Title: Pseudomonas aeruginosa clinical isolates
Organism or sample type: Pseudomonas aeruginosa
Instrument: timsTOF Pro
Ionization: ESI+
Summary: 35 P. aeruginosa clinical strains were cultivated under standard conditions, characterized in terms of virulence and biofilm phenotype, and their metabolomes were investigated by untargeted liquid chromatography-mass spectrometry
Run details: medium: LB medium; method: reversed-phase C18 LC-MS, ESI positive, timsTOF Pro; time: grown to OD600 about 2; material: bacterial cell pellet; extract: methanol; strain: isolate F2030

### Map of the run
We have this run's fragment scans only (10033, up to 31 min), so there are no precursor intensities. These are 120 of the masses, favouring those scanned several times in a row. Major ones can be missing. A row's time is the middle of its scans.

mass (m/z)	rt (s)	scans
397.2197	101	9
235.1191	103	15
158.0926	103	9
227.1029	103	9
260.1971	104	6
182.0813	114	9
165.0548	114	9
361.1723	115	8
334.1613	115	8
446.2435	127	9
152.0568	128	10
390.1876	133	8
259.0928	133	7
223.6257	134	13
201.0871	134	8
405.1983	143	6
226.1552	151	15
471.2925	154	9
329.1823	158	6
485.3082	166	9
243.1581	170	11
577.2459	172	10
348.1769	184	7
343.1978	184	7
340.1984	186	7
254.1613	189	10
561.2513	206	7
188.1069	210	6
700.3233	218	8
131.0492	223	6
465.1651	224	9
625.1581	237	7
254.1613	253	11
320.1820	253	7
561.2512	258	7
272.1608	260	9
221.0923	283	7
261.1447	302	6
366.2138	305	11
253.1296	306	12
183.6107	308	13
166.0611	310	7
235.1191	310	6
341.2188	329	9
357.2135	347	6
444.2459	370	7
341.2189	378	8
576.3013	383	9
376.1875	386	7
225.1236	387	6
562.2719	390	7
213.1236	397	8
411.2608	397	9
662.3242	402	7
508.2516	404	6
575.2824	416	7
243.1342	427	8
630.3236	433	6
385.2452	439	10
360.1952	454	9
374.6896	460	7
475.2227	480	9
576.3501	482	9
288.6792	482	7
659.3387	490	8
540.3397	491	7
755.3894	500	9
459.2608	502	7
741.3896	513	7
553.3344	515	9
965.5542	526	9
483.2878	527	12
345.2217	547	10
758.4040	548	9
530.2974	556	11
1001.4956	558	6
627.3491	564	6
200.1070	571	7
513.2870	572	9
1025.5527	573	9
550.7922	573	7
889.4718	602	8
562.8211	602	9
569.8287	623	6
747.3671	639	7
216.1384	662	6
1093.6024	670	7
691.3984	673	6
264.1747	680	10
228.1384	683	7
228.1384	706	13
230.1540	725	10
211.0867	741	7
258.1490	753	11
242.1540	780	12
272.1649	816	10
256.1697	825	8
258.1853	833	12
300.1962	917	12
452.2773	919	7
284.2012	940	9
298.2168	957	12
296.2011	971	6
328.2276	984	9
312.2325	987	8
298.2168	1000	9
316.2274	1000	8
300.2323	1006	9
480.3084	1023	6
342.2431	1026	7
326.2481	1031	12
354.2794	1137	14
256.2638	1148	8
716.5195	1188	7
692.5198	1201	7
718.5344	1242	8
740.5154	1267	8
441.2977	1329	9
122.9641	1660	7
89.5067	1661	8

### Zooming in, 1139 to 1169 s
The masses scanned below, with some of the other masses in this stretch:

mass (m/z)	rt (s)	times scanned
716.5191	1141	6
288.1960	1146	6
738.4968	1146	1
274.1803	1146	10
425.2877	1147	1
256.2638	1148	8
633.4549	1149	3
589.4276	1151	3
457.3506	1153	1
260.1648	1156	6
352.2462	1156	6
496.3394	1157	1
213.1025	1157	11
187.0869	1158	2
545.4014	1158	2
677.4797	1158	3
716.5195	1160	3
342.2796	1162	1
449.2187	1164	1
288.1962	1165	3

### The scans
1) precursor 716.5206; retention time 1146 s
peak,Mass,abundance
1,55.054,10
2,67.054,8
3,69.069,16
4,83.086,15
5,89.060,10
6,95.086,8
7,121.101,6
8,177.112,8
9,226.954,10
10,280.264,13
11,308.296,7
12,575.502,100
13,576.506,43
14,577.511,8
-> Fragments are those of a phosphatidylethanolamine. Mass fits PE 34:2, C39H74NO8P, as [M+H]+. Sum composition; the individual chains are not resolved.
Annotated peaks: 55.054: C4H7+; 67.054: C5H7+; 83.086: C6H11+; 95.086: C7H11+; 121.101: C9H13+; 280.264: C18H34NO+; 308.296: C20H38NO+; 575.502: C37H67O4+

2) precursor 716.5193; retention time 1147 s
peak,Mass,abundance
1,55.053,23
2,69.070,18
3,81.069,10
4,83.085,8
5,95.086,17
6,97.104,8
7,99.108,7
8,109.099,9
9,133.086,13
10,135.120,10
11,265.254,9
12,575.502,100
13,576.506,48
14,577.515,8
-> Level 3: PE 34:2 | C39H74NO8P | [M+H]+.
Annotated peaks: 55.053: C4H7+; 69.070: C5H9+; 83.085: C6H11+; 95.086: C7H11+; 575.502: C37H67O4+

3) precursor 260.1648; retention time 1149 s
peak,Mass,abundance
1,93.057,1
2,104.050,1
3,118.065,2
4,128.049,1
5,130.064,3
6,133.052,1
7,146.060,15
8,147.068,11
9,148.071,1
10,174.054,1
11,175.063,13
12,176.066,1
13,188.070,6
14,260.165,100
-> 2-heptyl-3-hydroxy-4(1H)-Quinolone, C16H21NO2, [M+H]+, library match (level 2). SMILES CCCCCCCc1[nH]c2ccccc2c(=O)c1O. Compound class: Organoheterocyclic compounds > Quinolines and derivatives.
Annotated peaks: 104.050: C7H6N+; 118.065: C8H8N+; 130.064: C9H8N+; 146.060: C9H8NO+; 147.068: C9H9NO+•; 175.063: C10H9NO2+•; 188.070: C11H10NO2+ (piece *CCc1[nH]c2ccccc2c(=O)c1O); 260.165: C16H22NO2+ precursor

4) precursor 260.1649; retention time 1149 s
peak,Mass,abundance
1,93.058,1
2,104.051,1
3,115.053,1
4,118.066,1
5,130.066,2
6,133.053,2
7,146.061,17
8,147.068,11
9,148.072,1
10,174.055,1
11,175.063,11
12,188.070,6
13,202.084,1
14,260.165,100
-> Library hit: 2-heptyl-3-hydroxy-4(1H)-Quinolone; C16H21NO2; [M+H]+; CCCCCCCc1[nH]c2ccccc2c(=O)c1O. Class: Organoheterocyclic compounds > Quinolines and derivatives.
Annotated peaks: 118.066: C8H8N+; 133.053: C8H7NO+•; 146.061: C9H8NO+; 147.068: C9H9NO+•; 174.055: C10H8NO2+ (piece *Cc1[nH]c2ccccc2c(=O)c1O); 175.063: C10H9NO2+•; 188.070: C11H10NO2+ (piece *CCc1[nH]c2ccccc2c(=O)c1O); 260.165: C16H22NO2+ precursor

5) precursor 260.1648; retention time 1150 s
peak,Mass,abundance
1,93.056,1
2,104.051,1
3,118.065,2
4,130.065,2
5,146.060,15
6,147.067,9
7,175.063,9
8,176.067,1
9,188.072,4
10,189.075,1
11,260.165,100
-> Neutral formula C16H21NO2 ([M+H]+); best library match 2-heptyl-3-hydroxy-4(1H)-Quinolone, SMILES CCCCCCCc1[nH]c2ccccc2c(=O)c1O. Class: Organoheterocyclic compounds / Quinolines and derivatives.
Annotated peaks: 118.065: C8H8N+; 130.065: C9H8N+; 146.060: C9H8NO+; 147.067: C9H9NO+•; 175.063: C10H9NO2+•; 260.165: C16H22NO2+ precursor

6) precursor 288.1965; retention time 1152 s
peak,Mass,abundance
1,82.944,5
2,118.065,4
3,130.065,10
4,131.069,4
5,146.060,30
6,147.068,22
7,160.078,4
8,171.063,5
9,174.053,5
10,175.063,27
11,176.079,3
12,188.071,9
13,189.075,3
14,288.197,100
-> Composition C18H26NO2+; not identified further. (p = 1.00). Class: Quinolines and derivatives.
Annotated peaks: 118.065: C8H8N+; 130.065: C9H8N+; 146.060: C9H8NO+; 147.068: C9H9NO+•; 175.063: C10H9NO2+•; 188.071: C11H10NO2+; 288.197: C18H26NO2+ precursor

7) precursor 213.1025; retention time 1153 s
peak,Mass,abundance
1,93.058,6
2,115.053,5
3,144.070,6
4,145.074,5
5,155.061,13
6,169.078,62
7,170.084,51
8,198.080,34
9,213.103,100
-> C13H12N2O, seen as [M+H]+. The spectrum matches Harmine, COc1ccc2c(c1)[nH]c1c(C)nccc12 (MSI level 2). Isomers are not excluded. Class: Alkaloids and derivatives / Harmala alkaloids.
Annotated peaks: 93.058: C6H7N+•; 155.061: C10H7N2+ (loss of C3H6O); 170.084: C11H10N2+•; 213.103: C13H13N2O+ precursor

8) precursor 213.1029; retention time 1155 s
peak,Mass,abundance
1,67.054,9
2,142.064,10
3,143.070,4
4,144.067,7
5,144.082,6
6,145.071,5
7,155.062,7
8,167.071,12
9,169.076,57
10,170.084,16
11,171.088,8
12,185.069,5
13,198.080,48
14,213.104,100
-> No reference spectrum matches. No confident formula. Fragments with one fitting formula: 67.054 C5H7+.

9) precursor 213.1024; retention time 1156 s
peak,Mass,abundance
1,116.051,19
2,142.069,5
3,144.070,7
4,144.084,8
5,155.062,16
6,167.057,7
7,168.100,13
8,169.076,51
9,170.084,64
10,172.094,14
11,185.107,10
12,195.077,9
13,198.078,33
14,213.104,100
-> Tentatively Harmine, COc1ccc2c(c1)[nH]c1c(C)nccc12 (C13H12N2O, [M+H]+). This scan alone may not settle the call. (p = 0.63).
Annotated peaks: 116.051: C8H6N+ (loss of C5H7NO); 169.076: C11H9N2+ (loss of C2H4O); 170.084: C11H10N2+•; 185.107: C12H13N2+ (loss of CO); 213.104: C13H13N2O+ precursor
Ranked candidates for C13H12N2O [M+H]+: Harmine, COc1ccc2c(c1)[nH]c1c(C)nccc12: 63%; 4-Methoxy-1-methyl-9h-pyrido[3,4-b]indole, COc1cnc(C)c2[nH]c3ccccc3c12: 11%; 6-Methoxyharman, COc1ccc2[nH]c3c(C)nccc3c2c1: 7%; something else: 19%

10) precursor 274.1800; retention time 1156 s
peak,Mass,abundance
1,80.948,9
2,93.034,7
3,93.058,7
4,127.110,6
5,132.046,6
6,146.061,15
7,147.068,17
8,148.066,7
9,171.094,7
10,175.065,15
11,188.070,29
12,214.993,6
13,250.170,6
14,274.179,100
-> Ion C17H24NO2+, likely [M+H]+ of C17H23NO2; structure open.

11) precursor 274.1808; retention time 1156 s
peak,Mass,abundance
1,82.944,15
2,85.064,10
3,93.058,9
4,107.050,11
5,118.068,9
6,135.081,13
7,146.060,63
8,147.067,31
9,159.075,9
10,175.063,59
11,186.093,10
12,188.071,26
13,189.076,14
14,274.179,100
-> Ion C17H24NO2+, likely [M+H]+ of C17H23NO2; structure open. (p = 0.89).
Annotated peaks: 85.064: C5H9O+; 93.058: C6H7N+•; 107.050: C7H7O+; 135.081: C9H11O+; 146.060: C9H8NO+; 175.063: C10H9NO2+•; 188.071: C11H10NO2+ (loss of C6H14); 274.179: C17H24NO2+ precursor

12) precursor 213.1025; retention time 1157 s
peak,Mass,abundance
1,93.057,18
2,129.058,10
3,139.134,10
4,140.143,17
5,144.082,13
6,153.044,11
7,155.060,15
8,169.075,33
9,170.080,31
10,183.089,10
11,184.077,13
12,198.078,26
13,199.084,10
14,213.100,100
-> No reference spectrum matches. No confident formula.

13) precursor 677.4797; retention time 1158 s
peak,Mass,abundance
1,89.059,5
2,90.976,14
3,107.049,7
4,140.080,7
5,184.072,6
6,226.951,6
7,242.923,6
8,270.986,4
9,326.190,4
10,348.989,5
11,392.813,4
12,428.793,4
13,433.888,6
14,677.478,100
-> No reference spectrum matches. No confident formula. Fragments with one fitting formula: 107.049 C7H7O+, 89.059 C4H9O2+.

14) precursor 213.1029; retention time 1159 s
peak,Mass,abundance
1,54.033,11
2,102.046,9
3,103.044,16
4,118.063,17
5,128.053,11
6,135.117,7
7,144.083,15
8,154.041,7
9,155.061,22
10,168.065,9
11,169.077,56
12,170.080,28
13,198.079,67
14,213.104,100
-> Ion C13H13N2O+, likely [M+H]+ of C13H12N2O; structure open. This scan alone may not settle the call. (p = 0.88).
Annotated peaks: 54.033: C3H4N+; 102.046: C8H6+•; 154.041: C11H6O+•; 155.061: C10H7N2+ (loss of C3H6O); 169.077: C11H9N2+ (loss of C2H4O); 198.079: C12H10N2O+•; 213.104: C13H13N2O+ precursor
Ranked candidates for C13H12N2O [M+H]+: Harmine, COc1ccc2c(c1)[nH]c1c(C)nccc12: 39%; 6-Methoxyharman, COc1ccc2[nH]c3c(C)nccc3c2c1: 16%; 7-methoxy-4-methyl-3H-pyrrolo[2,3-c]quinoline, COc1ccc2c(c1)nc(C)c1[nH]ccc12: 4%; 7-methoxy-1-methyl-5H-pyrido[4,3-b]indole, COc1ccc2c(c1)[nH]c1ccnc(C)c12: 3%; something else: 38%

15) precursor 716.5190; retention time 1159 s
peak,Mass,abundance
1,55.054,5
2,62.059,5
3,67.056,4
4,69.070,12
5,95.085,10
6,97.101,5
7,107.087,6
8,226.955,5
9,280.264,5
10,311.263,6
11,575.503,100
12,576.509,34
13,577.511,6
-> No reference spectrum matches. No confident formula. Fragments with one fitting formula: 97.101 C7H13+, 69.070 C5H9+.

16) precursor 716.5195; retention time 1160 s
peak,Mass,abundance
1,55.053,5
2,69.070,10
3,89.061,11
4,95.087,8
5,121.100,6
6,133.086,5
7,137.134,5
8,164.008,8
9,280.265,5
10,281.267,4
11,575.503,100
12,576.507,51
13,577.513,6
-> PE 34:2, C39H74NO8P, [M+H]+; phosphatidylethanolamine by its class-specific fragments. Only the total of carbons and double bonds is known.
Annotated peaks: 69.070: C5H9+; 280.265: C18H34NO+; 575.503: C37H67O4+

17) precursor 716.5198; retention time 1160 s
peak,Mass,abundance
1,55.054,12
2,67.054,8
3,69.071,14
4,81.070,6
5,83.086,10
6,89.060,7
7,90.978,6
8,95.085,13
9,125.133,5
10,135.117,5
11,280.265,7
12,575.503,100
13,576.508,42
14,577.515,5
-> Level 3: PE 34:2 | C39H74NO8P | [M+H]+. Sum composition; the individual chains are not resolved.
Annotated peaks: 55.054: C4H7+; 67.054: C5H7+; 69.071: C5H9+; 81.070: C6H9+; 83.086: C6H11+; 95.085: C7H11+; 125.133: C9H17+; 135.117: C10H15+; 575.503: C37H67O4+

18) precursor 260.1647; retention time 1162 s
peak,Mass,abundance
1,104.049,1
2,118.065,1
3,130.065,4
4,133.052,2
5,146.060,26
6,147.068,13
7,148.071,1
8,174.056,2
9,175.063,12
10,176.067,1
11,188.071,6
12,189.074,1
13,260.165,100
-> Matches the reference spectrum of 2-heptyl-3-hydroxy-4(1H)-Quinolone. Formula C16H21NO2, ion [M+H]+, structure c1(=O)c(O)c(CCCCCCC)[nH]c2ccccc12. Regioisomers cannot be ruled out by MS2. Compound class: Organoheterocyclic compounds > Quinolines and derivatives.
Annotated peaks: 104.049: C7H6N+; 118.065: C8H8N+; 130.065: C9H8N+; 146.060: C9H8NO+; 147.068: C9H9NO+•; 175.063: C10H9NO2+•; 188.071: C11H10NO2+ (piece *CCc1[nH]c2ccccc2c(=O)c1O); 260.165: C16H22NO2+ precursor

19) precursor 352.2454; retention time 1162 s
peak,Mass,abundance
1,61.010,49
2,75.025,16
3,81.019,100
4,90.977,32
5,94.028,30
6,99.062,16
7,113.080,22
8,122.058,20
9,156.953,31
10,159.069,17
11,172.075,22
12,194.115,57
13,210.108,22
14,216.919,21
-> Ion formula probably C18H35NNaO4+.

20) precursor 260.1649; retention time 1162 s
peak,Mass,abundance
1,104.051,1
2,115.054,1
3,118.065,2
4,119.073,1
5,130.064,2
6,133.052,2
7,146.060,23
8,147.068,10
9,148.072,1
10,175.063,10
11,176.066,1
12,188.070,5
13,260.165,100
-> 2-heptyl-3-hydroxy-4(1H)-Quinolone, C16H21NO2, [M+H]+, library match (level 2). SMILES C(CCCCC)Cc1[nH]c2ccccc2c(=O)c1O. Compound class: Quinolines and derivatives.
Annotated peaks: 118.065: C8H8N+; 130.064: C9H8N+; 146.060: C9H8NO+; 147.068: C9H9NO+•; 175.063: C10H9NO2+•; 188.070: C11H10NO2+ (piece *CCc1[nH]c2ccccc2c(=O)c1O); 260.165: C16H22NO2+ precursor

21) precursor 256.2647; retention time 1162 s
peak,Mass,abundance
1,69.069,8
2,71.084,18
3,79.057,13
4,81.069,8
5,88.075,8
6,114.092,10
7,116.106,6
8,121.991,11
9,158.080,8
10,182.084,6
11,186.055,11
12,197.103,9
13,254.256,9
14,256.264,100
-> Ion formula probably C16H34NO+. This scan alone may not settle the call.

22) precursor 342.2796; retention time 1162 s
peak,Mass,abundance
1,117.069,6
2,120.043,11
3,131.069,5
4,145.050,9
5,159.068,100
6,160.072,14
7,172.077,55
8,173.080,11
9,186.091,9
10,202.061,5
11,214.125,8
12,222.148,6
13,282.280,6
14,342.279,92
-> Ion C23H36NO+, likely [M+H]+ of C23H35NO; structure open. (p = 0.94). Class: Quinolines and derivatives.
Annotated peaks: 159.068: C10H9NO+•; 172.077: C11H10NO+; 186.091: C12H12NO+; 342.279: C23H36NO+ precursor
Ranked candidates for C23H35NO [M+H]+: 2-tetradecyl-1H-quinolin-4-one, CCCCCCCCCCCCCCc1cc(=O)c2ccccc2[nH]1 (in silico): 11%; CC(C)CCCCCCCCCCCc1cc(=O)c2ccccc2[nH]1 (in silico): 4%; something else: 85%

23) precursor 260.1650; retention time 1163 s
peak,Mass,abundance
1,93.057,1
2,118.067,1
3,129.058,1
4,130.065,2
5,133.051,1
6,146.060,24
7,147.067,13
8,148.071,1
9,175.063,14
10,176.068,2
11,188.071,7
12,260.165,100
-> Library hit: 2-heptyl-3-hydroxy-4(1H)-Quinolone; C16H21NO2; [M+H]+; c1(CCCCCCC)[nH]c2ccccc2c(=O)c1O. A positional isomer or stereoisomer could give the same spectrum. (Organoheterocyclic compounds / Quinolines and derivatives).
Annotated peaks: 130.065: C9H8N+; 146.060: C9H8NO+; 147.067: C9H9NO+•; 175.063: C10H9NO2+•; 188.071: C11H10NO2+ (piece *CCc1[nH]c2ccccc2c(=O)c1O); 260.165: C16H22NO2+ precursor

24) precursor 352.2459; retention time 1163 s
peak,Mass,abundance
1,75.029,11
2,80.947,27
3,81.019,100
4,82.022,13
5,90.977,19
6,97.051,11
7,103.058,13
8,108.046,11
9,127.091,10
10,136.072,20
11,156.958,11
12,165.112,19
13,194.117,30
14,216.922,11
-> Ion formula probably C18H35NNaO4+. This scan alone may not settle the call.

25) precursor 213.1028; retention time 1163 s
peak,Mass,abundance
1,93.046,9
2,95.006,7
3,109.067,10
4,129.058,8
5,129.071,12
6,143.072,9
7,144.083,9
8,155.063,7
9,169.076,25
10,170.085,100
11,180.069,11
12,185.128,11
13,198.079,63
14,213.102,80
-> Tentatively Harmine, COc1ccc2c(c1)[nH]c1c(C)nccc12 (C13H12N2O, [M+H]+). This scan alone may not settle the call. (p = 0.62).
Annotated peaks: 129.071: C10H9+ (loss of C3H4N2O); 169.076: C11H9N2+ (loss of C2H4O); 170.085: C11H10N2+•; 180.069: C12H8N2+•; 198.079: C12H10N2O+•; 213.102: C13H13N2O+ precursor
Ranked candidates for C13H12N2O [M+H]+: Harmine, COc1ccc2c(c1)[nH]c1c(C)nccc12: 62%; 4-Methoxy-1-methyl-9h-pyrido[3,4-b]indole, COc1cnc(C)c2[nH]c3ccccc3c12: 11%; 6-Methoxyharman, COc1ccc2[nH]c3c(C)nccc3c2c1: 7%; something else: 20%

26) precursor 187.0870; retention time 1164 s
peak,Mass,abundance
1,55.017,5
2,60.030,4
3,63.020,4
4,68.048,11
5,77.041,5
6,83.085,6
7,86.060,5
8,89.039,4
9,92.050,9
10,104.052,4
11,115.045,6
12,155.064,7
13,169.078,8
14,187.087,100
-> Composition C11H11N2O+; not identified further. This scan alone may not settle the call.

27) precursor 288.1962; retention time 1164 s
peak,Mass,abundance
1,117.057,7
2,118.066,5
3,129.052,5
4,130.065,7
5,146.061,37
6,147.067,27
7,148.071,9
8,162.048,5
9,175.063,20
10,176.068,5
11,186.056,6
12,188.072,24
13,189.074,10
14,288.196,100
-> Composition C18H26NO2+; not identified further. This scan alone may not settle the call.

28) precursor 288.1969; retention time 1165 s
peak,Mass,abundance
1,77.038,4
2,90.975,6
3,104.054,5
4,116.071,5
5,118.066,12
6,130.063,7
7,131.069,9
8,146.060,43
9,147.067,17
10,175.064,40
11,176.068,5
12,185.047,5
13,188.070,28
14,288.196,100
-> Composition C18H26NO2+; not identified further. This scan alone may not settle the call. (p = 0.92).
Annotated peaks: 77.038: C6H5+; 116.071: C5H10NO2+; 118.066: C8H8N+; 146.060: C9H8NO+; 147.067: C9H9NO+•; 175.064: C10H9NO2+•; 188.070: C11H10NO2+; 288.196: C18H26NO2+ precursor

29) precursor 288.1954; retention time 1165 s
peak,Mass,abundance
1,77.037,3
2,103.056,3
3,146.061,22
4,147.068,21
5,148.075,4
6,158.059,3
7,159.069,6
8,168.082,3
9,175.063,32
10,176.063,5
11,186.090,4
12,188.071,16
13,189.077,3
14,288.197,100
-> Ion formula probably C18H26NO2+. This scan alone may not settle the call. (p = 0.89).
Annotated peaks: 146.061: C9H8NO+; 147.068: C9H9NO+•; 148.075: C9H10NO+; 159.069: C10H9NO+•; 175.063: C10H9NO2+•; 188.071: C11H10NO2+; 288.197: C18H26NO2+ precursor

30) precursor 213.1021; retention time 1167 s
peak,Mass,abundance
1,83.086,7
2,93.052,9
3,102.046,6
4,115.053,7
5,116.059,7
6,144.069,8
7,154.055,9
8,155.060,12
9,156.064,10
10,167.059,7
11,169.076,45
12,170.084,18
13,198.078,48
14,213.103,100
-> [M+H]+ of C13H12N2O, probably Harmine, COc1ccc2c(c1)[nH]c1c(C)nccc12. (p = 0.83). Class: Harmala alkaloids.
Annotated peaks: 102.046: C8H6+•; 115.053: C9H7+ (loss of C4H6N2O); 144.069: C9H8N2+•; 155.060: C10H7N2+ (loss of C3H6O); 169.076: C11H9N2+ (loss of C2H4O); 170.084: C11H10N2+•; 198.078: C12H10N2O+•; 213.103: C13H13N2O+ precursor
Ranked candidates for C13H12N2O [M+H]+: Harmine, COc1ccc2c(c1)[nH]c1c(C)nccc12: 83%; something else: 17%

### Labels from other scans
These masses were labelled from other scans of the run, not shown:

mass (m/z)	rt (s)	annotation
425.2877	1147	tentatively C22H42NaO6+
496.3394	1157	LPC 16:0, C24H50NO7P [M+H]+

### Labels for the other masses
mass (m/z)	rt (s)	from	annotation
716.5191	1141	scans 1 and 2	PE 34:2, C39H74NO8P [M+H]+
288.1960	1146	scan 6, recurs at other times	C18H26NO2+ (perhaps background, or a peak's tail)
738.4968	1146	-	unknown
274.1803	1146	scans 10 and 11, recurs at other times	probably C17H23NO2 [M+H]+ (perhaps background, or a peak's tail)
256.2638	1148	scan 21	tentatively C16H34NO+
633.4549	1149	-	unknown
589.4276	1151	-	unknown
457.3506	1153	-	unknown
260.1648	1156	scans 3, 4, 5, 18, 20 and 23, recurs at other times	putatively 2-heptyl-3-hydroxy-4(1H)-Quinolone, C16H21NO2 [M+H]+ (perhaps background, or a peak's tail)
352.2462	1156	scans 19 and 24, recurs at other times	tentatively C18H35NNaO4+ (perhaps background, or a peak's tail)
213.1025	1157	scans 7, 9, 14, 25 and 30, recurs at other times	putatively Harmine, C13H12N2O [M+H]+ (perhaps background, or a peak's tail)
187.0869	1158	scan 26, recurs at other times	probably C11H11N2O+ (perhaps background, or a peak's tail)
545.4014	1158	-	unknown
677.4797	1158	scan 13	unknown
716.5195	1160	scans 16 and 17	PE 34:2, C39H74NO8P [M+H]+
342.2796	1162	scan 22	probably C23H35NO [M+H]+
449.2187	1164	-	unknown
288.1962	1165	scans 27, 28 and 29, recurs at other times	probably C18H26NO2+ (perhaps background, or a peak's tail)